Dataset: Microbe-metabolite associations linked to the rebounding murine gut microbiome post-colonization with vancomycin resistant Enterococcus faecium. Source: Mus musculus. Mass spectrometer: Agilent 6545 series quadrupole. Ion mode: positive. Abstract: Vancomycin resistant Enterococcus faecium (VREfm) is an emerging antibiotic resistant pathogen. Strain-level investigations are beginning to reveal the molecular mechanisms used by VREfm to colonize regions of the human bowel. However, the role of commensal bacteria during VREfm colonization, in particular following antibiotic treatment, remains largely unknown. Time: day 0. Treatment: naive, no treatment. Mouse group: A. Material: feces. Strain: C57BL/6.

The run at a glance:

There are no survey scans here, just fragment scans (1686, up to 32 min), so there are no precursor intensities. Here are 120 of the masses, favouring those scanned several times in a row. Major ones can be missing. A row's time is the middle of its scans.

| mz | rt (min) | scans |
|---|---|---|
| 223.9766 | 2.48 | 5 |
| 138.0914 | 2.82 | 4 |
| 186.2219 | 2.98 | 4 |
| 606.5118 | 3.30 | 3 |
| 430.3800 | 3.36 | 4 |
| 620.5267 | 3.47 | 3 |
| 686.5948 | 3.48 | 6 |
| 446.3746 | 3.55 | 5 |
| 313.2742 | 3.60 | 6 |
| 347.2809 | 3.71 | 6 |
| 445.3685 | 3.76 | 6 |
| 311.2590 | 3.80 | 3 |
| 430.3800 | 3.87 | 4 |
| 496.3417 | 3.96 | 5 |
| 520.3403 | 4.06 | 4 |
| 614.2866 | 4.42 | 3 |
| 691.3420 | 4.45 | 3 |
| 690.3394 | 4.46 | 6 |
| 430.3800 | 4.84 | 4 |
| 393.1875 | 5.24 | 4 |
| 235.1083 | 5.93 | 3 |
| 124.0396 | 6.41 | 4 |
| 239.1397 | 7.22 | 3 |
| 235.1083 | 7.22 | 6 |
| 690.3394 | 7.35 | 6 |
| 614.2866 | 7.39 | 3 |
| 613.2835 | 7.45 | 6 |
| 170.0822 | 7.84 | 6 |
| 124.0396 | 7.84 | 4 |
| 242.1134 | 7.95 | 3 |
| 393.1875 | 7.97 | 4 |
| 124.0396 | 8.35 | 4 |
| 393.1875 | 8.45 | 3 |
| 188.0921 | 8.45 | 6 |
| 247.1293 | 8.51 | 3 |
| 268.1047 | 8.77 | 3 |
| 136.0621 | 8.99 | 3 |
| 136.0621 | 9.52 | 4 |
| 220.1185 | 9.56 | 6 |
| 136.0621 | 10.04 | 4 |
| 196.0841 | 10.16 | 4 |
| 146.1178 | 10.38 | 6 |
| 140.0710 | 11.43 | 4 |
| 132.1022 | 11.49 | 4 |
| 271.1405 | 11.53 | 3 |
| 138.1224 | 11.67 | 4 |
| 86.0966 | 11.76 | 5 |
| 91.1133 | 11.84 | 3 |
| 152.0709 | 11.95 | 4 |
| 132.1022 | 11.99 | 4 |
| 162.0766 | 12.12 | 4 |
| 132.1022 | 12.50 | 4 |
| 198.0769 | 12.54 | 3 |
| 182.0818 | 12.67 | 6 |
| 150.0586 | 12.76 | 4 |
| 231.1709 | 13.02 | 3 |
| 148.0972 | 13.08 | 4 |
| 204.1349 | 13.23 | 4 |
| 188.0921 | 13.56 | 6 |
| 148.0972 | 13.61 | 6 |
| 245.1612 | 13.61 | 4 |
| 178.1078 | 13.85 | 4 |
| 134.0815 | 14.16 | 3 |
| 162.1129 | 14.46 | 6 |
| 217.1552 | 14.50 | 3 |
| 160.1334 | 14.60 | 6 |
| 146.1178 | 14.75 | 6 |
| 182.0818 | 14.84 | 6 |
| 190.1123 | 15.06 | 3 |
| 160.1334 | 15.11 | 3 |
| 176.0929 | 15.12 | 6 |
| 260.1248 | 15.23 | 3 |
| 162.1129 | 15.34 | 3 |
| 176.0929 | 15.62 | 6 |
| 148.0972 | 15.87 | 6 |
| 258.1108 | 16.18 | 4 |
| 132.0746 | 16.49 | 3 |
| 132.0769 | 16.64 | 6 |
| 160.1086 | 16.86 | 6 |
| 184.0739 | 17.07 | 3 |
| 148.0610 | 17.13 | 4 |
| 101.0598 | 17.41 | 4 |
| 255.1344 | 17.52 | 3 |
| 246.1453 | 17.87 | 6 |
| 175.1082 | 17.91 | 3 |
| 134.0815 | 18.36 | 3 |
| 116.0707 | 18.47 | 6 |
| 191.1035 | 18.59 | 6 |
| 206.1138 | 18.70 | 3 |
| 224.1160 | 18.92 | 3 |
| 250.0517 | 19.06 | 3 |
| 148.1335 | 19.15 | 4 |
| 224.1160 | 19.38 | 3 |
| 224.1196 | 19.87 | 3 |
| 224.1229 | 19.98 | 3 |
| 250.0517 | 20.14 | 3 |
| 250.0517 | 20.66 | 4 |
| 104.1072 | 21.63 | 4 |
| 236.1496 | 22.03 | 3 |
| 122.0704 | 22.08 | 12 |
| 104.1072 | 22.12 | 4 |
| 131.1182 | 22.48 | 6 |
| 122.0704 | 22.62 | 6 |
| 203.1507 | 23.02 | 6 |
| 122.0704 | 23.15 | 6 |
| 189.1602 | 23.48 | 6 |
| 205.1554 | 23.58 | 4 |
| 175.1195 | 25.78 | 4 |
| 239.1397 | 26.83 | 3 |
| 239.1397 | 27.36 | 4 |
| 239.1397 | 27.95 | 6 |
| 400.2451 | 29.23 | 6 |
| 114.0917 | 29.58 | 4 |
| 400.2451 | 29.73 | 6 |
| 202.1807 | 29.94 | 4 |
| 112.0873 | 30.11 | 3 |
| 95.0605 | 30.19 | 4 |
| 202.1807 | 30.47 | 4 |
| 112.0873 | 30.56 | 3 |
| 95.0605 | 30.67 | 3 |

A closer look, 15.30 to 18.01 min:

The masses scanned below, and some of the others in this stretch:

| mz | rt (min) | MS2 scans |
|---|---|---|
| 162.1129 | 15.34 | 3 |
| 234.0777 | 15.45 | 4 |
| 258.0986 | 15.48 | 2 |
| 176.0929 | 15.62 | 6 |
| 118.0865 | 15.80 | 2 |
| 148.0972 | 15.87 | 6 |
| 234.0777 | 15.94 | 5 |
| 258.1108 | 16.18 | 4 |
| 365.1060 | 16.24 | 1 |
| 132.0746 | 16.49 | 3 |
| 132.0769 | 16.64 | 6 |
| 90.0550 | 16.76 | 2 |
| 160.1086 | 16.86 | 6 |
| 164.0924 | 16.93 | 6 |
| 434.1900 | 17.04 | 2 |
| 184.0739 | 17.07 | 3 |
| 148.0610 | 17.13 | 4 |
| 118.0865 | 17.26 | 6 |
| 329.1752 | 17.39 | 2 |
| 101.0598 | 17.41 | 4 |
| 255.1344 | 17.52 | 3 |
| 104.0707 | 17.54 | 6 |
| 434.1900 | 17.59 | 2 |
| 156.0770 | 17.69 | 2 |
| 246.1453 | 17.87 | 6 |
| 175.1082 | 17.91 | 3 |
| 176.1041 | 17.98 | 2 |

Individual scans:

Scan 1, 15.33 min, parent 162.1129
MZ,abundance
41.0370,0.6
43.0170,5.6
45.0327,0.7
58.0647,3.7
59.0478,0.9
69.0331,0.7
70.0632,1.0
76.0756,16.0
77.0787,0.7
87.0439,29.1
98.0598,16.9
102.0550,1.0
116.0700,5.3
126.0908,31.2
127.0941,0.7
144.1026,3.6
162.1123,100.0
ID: The ion is C7H16NO3+.
Assigned peaks:
- 43.0170 = C2H3O+
- 58.0647 = C3H8N+
- 76.0756 = C3H10NO+ (C4H6O2 lost)
- 87.0439 = C4H7O2+ (C3H9NO lost)
- 98.0598 = C5H8NO+
- 116.0700 = C5H10NO2+ (C2H6O lost)
- 126.0908 = C7H12NO+ (2 H2O lost)
- 162.1123 = precursor

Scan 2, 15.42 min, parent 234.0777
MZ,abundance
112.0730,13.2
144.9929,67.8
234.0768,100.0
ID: Likely formula C7H17NO4S ([M+Na]+, ion C7H17NNaO4S+). Likely class: Organic sulfonic acids and derivatives.
Structure candidates for C7H17NO4S [M+Na]+, most likely first:
- C[N+](C)(CCO)CCCS(=O)(=O)[O-] (54%)
- none of these (46%)
Assigned peaks:
- 112.0730 = C4H11NNaO+
- 144.9929 = C3H6NaO3S+ (C4H11NO lost)
- 234.0768 = precursor

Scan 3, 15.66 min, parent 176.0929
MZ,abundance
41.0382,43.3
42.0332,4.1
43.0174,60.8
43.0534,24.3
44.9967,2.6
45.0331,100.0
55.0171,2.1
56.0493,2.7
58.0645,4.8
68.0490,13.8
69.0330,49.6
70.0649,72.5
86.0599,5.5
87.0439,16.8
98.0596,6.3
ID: Likely formula C7H13NO4 ([M+H]+, ion C7H14NO4+).
Structure candidates for C7H13NO4 [M+H]+, most likely first:
- Spermidic acid, O=C(O)CCCNCCC(=O)O (22%)
- 4-[(2-methoxyacetyl)amino]butanoic acid, COCC(=O)NCCCC(=O)O (3%)
- none of these (75%)
Assigned peaks:
- 41.0382 = C3H5+
- 42.0332 = C2H4N+
- 43.0174 = C2H3O+
- 43.0534 = C3H7+
- 45.0331 = C2H5O+
- 58.0645 = C3H8N+
- 68.0490 = C4H6N+
- 69.0330 = C4H5O+
- 70.0649 = C4H8N+
- 86.0599 = C4H8NO+ (C3H6O3 lost)
- 87.0439 = C4H7O2+ (C3H7NO2 lost)
- 98.0596 = C5H8NO+ (C2H6O3 lost)

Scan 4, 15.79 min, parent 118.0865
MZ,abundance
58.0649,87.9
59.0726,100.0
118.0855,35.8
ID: The ion is C5H12NO2+.
Assigned peaks:
- 58.0649 = C3H8N+ (C2H4O2 lost)
- 118.0855 = precursor

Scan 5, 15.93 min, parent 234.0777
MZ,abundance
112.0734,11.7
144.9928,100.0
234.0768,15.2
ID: Likely formula C7H17NO4S ([M+Na]+, ion C7H17NNaO4S+).
Structure candidates for C7H17NO4S [M+Na]+, most likely first:
- C[N+](C)(CCO)CCCS(=O)(=O)[O-] (54%)
- none of these (46%)
Assigned peaks:
- 112.0734 = C4H11NNaO+
- 144.9928 = C3H6NaO3S+ (C4H11NO lost)
- 234.0768 = precursor

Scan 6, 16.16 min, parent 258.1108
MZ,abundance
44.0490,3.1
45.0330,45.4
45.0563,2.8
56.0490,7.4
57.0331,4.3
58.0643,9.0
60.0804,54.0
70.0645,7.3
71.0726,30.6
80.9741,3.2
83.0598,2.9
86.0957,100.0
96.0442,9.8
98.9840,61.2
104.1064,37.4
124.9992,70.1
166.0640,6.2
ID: [M+H]+ of Glycero-3-phosphocholine (C8H20NO6P); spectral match. C[N+](C)(C)CCOP(=O)([O-])OCC(O)CO. (Lipids and lipid-like molecules > Glycerophospholipids).
Assigned peaks:
- 44.0490 = C2H6N+
- 45.0330 = C2H5O+
- 56.0490 = C3H6N+
- 57.0331 = C3H5O+
- 58.0643 = C3H8N+ dimethyliminium
- 60.0804 = C3H10N+ protonated trimethylamine
- 70.0645 = C4H8N+
- 80.9741 = H2O3P+
- 86.0957 = C5H12N+
- 98.9840 = H4O4P+
- 104.1064 = C5H14NO+ choline
- 124.9992 = C2H6O4P+

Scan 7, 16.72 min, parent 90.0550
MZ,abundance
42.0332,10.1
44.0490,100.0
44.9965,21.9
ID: The ion is C3H8NO2+. Likely class: Carboxylic acids and derivatives. May be an in-source fragment.
Assigned peaks:
- 42.0332 = C2H4N+ (CH4O2 lost)
- 44.0490 = C2H6N+ (CH2O2 lost)
- 44.9965 = CHO2+ (C2H7N lost)

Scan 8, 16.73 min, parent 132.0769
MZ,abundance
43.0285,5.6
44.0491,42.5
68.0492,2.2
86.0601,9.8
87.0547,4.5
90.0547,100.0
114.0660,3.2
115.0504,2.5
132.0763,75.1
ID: [M+H]+ of Creatine (C4H9N3O2); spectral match. CN(CC(=O)O)C(=N)N.
Assigned peaks:
- 44.0491 = C2H6N+ (C2H4N2O2 lost)
- 87.0547 = C3H7N2O+ (CH3NO lost)
- 90.0547 = C3H8NO2+ (CH2N2 lost)
- 114.0660 = C4H8N3O+ (H2O lost)
- 115.0504 = C4H7N2O2+ (NH3 lost)
- 132.0763 = precursor

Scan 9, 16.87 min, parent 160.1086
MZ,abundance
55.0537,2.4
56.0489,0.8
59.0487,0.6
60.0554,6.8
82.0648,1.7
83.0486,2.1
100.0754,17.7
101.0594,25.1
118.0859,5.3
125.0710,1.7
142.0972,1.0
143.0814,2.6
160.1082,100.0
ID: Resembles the [M+H]+ spectrum of 4-guanidinobutanoic acid (NC(N)=NCCCC(=O)O, m/z 146.0924); the precursor differs by +CH2. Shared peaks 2, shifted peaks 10. Likely C6H13N3O2, observed as [M+H]+. Probably one more CH2 (methylated form or homolog); the site is not known. The link is tentative.
Assigned peaks:
- 55.0537 = C4H7+
- 56.0489 = C3H6N+
- 59.0487 = C3H7O+
- 82.0648 = C5H8N+ (CH6N2O2 lost)
- 83.0486 = C5H7O+ (CH7N3O lost)
- 100.0754 = C5H10NO+ (CH4N2O lost)
- 101.0594 = C5H9O2+ (CH5N3 lost)
- 118.0859 = C5H12NO2+ (CH2N2 lost)
- 125.0710 = C6H9N2O+ (H2O + NH3 lost)
- 142.0972 = C6H12N3O+ (H2O lost)
- 143.0814 = C6H11N2O2+ (NH3 lost)
- 160.1082 = precursor

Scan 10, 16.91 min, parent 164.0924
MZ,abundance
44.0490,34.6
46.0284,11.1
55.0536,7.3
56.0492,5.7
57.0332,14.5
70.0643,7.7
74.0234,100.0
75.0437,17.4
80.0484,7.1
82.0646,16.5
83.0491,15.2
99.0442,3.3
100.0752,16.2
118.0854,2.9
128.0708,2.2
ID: Likely formula C6H13NO4 ([M+H]+, ion C6H14NO4+).
Assigned peaks:
- 44.0490 = C2H6N+
- 46.0284 = CH4NO+
- 55.0536 = C4H7+
- 56.0492 = C3H6N+
- 57.0332 = C3H5O+
- 70.0643 = C4H8N+ (C2H6O4 lost)
- 74.0234 = C2H4NO2+ (C4H10O2 lost)
- 75.0437 = C3H7O2+ (C3H7NO2 lost)
- 80.0484 = C5H6N+
- 82.0646 = C5H8N+
- 83.0491 = C5H7O+
- 100.0752 = C5H10NO+ (CH2O2 + H2O lost)

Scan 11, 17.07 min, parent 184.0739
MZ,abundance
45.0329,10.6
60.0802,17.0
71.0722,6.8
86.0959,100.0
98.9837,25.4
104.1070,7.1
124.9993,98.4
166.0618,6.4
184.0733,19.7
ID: The ion is C5H15NO4P+.
Assigned peaks:
- 45.0329 = C2H5O+
- 60.0802 = C3H10N+
- 86.0959 = C5H12N+ (H3PO4 lost)
- 98.9837 = H4O4P+ (C5H11N lost)
- 104.1070 = C5H14NO+ (HPO3 lost)
- 124.9993 = C2H6O4P+ (C3H9N lost)
- 166.0618 = C5H13NO3P+ (H2O lost)
- 184.0733 = precursor

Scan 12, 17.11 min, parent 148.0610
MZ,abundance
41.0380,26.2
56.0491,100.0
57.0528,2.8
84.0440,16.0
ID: C5H9NO4, seen as [M+H]+; assigned to glutamic acid, NC(CCC(=O)O)C(=O)O. Likely class: Carboxylic acids and derivatives.
Structure candidates for C5H9NO4 [M+H]+, most likely first:
- glutamic acid, NC(CCC(=O)O)C(=O)O (92%)
- none of these (8%)
Assigned peaks:
- 41.0380 = C3H5+
- 56.0491 = C3H6N+ (C2H4O4 lost)
- 84.0440 = C4H6NO+ (CH2O2 + H2O lost)

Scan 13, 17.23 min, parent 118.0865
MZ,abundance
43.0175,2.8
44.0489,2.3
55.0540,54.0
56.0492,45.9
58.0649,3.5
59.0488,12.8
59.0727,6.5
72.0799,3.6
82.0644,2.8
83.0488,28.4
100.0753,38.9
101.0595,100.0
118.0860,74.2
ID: [M+H]+ of C5H11NO2. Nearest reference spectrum 5-aminopentanoate, NCCCCC(=O)O; the fit is partial, so an isomer is as likely. The isomer 3-Amino-2,2-dimethylpropanoic acid (CC(C)(CN)C(=O)O) fits about as well.
Assigned peaks:
- 43.0175 = C2H3O+ (C3H9NO lost)
- 44.0489 = C2H6N+ (C3H6O2 lost)
- 55.0540 = C4H7+ (CH5NO2 lost)
- 56.0492 = C3H6N+ (C2H6O2 lost)
- 59.0488 = C3H7O+ (C2H5NO lost)
- 72.0799 = C4H10N+ (CH2O2 lost)
- 82.0644 = C5H8N+ (2 H2O lost)
- 83.0488 = C5H7O+ (H2O + NH3 lost)
- 100.0753 = C5H10NO+ (H2O lost)
- 101.0595 = C5H9O2+ (NH3 lost)
- 118.0860 = precursor

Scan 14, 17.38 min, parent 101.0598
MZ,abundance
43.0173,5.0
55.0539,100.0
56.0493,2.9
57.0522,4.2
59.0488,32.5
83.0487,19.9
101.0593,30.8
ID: Likely formula C5H8O2 ([M+H]+, ion C5H9O2+).
Structure candidates for C5H8O2 [M+H]+, most likely first:
- 5-valerolactone, O=C1CCCCO1 (44%)
- Gamma-Valerolactone, CC1CCC(=O)O1 (5%)
- none of these (51%)
Assigned peaks:
- 43.0173 = C2H3O+ (C3H6O lost)
- 55.0539 = C4H7+ (CH2O2 lost)
- 59.0488 = C3H7O+ (C2H2O lost)
- 83.0487 = C5H7O+ (H2O lost)
- 101.0593 = precursor

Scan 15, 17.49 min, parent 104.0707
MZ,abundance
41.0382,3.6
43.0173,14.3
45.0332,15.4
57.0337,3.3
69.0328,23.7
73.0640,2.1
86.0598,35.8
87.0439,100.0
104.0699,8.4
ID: Neutral formula C4H9NO2 ([M+H]+); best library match gamma-Aminobutyric acid, SMILES NCCCC(=O)O. Belongs to Organic acids and derivatives / Carboxylic acids and derivatives.
Assigned peaks:
- 41.0382 = C3H5+ (CH5NO2 lost)
- 43.0173 = C2H3O+ (C2H7NO lost)
- 45.0332 = C2H5O+ (C2H5NO lost)
- 69.0328 = C4H5O+ (H2O + NH3 lost)
- 86.0598 = C4H8NO+ (H2O lost)
- 87.0439 = C4H7O2+ (NH3 lost)
- 104.0699 = precursor

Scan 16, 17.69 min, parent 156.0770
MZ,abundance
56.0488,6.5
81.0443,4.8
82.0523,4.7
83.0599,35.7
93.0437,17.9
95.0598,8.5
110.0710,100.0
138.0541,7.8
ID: [M+H]+ of histidine (C6H9N3O2); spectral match. NC(Cc1c[nH]cn1)C(=O)O. (Carboxylic acids and derivatives).
Assigned peaks:
- 56.0488 = C3H6N+
- 81.0443 = C4H5N2+ (C2H5NO2 lost)
- 83.0599 = C4H7N2+ (C2H3NO2 lost)
- 93.0437 = C5H5N2+ (CH5NO2 lost)
- 95.0598 = C5H7N2+ (CH3NO2 lost)
- 110.0710 = C5H8N3+ histidine immonium

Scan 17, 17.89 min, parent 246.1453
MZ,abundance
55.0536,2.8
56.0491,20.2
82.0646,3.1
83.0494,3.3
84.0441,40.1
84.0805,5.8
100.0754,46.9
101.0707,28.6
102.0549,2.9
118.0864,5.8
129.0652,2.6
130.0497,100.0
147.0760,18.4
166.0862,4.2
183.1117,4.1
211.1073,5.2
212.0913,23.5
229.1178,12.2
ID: Likely formula C10H19N3O4 ([M+H]+, ion C10H20N3O4+).
Structure candidates for C10H19N3O4 [M+H]+, most likely first:
- 5-amino-2-(5-aminopentanoylamino)-5-oxopentanoic acid, NCCCCC(=O)NC(CCC(N)=O)C(=O)O (in silico) (20%)
- none of these (80%)
Assigned peaks:
- 56.0491 = C3H6N+
- 84.0441 = C4H6NO+
- 84.0805 = C5H10N+
- 100.0754 = C5H10NO+
- 101.0707 = C4H9N2O+
- 118.0864 = C5H12NO2+
- 130.0497 = C5H8NO3+
- 147.0760 = C5H11N2O3+ (C5H9NO lost)
- 166.0862 = C9H12NO2+
- 183.1117 = C9H15N2O2+ (CH5NO2 lost)
- 211.1073 = C10H15N2O3+ (H2O + NH3 lost)
- 229.1178 = C10H17N2O4+ (NH3 lost)

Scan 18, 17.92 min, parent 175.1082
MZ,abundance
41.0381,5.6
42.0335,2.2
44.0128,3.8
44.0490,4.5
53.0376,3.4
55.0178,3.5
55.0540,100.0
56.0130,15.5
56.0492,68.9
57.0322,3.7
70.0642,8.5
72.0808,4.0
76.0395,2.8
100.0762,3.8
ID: Likely formula C7H14N2O3 ([M+H]+, ion C7H15N2O3+). Likely class: Carboxylic acids and derivatives.
Structure candidates for C7H14N2O3 [M+H]+, most likely first:
- 2-(5-aminopentanoylamino)acetic acid, NCCCCC(=O)NCC(=O)O (in silico) (18%)
- NCCCCC(=O)C(=O)NCO (in silico) (3%)
- none of these (79%)
Assigned peaks:
- 41.0381 = C3H5+
- 44.0490 = C2H6N+
- 55.0540 = C4H7+
- 56.0130 = C2H2NO+
- 56.0492 = C3H6N+
- 70.0642 = C4H8N+
- 72.0808 = C4H10N+

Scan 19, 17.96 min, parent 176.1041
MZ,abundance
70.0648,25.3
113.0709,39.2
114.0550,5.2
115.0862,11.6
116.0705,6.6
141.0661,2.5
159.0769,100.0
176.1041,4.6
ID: [M+H]+ of Citrulline (C6H13N3O3); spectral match. N(CCCC(N)C(=O)O)C(=N)O. Belongs to Carboxylic acids and derivatives.
Assigned peaks:
- 70.0648 = C4H8N+
- 113.0709 = C5H9N2O+ (CH5NO2 lost)
- 114.0550 = C5H8NO2+ (CH6N2O lost)
- 115.0862 = C5H11N2O+ (CH3NO2 lost)
- 116.0705 = C5H10NO2+ (CH4N2O lost)
- 141.0661 = C6H9N2O2+ (H2O + NH3 lost)
- 159.0769 = C6H11N2O3+ (NH3 lost)
- 176.1041 = precursor

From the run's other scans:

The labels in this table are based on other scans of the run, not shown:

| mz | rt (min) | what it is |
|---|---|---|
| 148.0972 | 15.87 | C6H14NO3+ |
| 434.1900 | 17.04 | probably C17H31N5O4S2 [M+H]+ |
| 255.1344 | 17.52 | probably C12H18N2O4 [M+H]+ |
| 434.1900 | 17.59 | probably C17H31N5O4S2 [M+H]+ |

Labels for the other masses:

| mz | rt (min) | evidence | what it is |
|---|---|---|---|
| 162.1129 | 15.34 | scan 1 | C7H16NO3+ |
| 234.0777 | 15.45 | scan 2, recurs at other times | probably C7H17NO4S [M+Na]+ (perhaps background, or a peak's tail) |
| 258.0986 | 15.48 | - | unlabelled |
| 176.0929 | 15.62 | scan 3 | probably C7H13NO4 [M+H]+ |
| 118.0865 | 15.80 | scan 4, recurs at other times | C5H12NO2+ (perhaps background, or a peak's tail) |
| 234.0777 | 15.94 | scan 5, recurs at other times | probably C7H17NO4S [M+Na]+ (perhaps background, or a peak's tail) |
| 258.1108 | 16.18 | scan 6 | putatively Glycero-3-phosphocholine, C8H20NO6P [M+H]+ |
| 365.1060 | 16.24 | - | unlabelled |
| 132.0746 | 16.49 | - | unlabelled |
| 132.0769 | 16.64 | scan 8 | putatively Creatine, C4H9N3O2 [M+H]+ |
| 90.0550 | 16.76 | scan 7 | C3H8NO2+ |
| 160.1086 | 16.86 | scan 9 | probably C6H13N3O2 [M+H]+ |
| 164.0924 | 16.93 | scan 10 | probably C6H13NO4 [M+H]+ |
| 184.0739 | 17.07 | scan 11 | C5H15NO4P+ |
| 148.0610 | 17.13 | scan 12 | glutamic acid, C5H9NO4 [M+H]+ |
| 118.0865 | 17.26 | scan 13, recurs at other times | tentatively 5-aminopentanoate or an isomer, C5H11NO2 [M+H]+ (perhaps background, or a peak's tail) |
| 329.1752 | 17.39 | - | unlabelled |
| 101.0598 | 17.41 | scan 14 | probably C5H8O2 [M+H]+ |
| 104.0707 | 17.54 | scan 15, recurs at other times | putatively gamma-Aminobutyric acid, C4H9NO2 [M+H]+ (perhaps background, or a peak's tail) |
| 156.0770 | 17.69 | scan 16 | putatively histidine, C6H9N3O2 [M+H]+ |
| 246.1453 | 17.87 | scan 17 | probably C10H19N3O4 [M+H]+ |
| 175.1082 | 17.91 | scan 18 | probably C7H14N2O3 [M+H]+ |
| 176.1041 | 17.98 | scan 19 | putatively Citrulline, C6H13N3O3 [M+H]+ |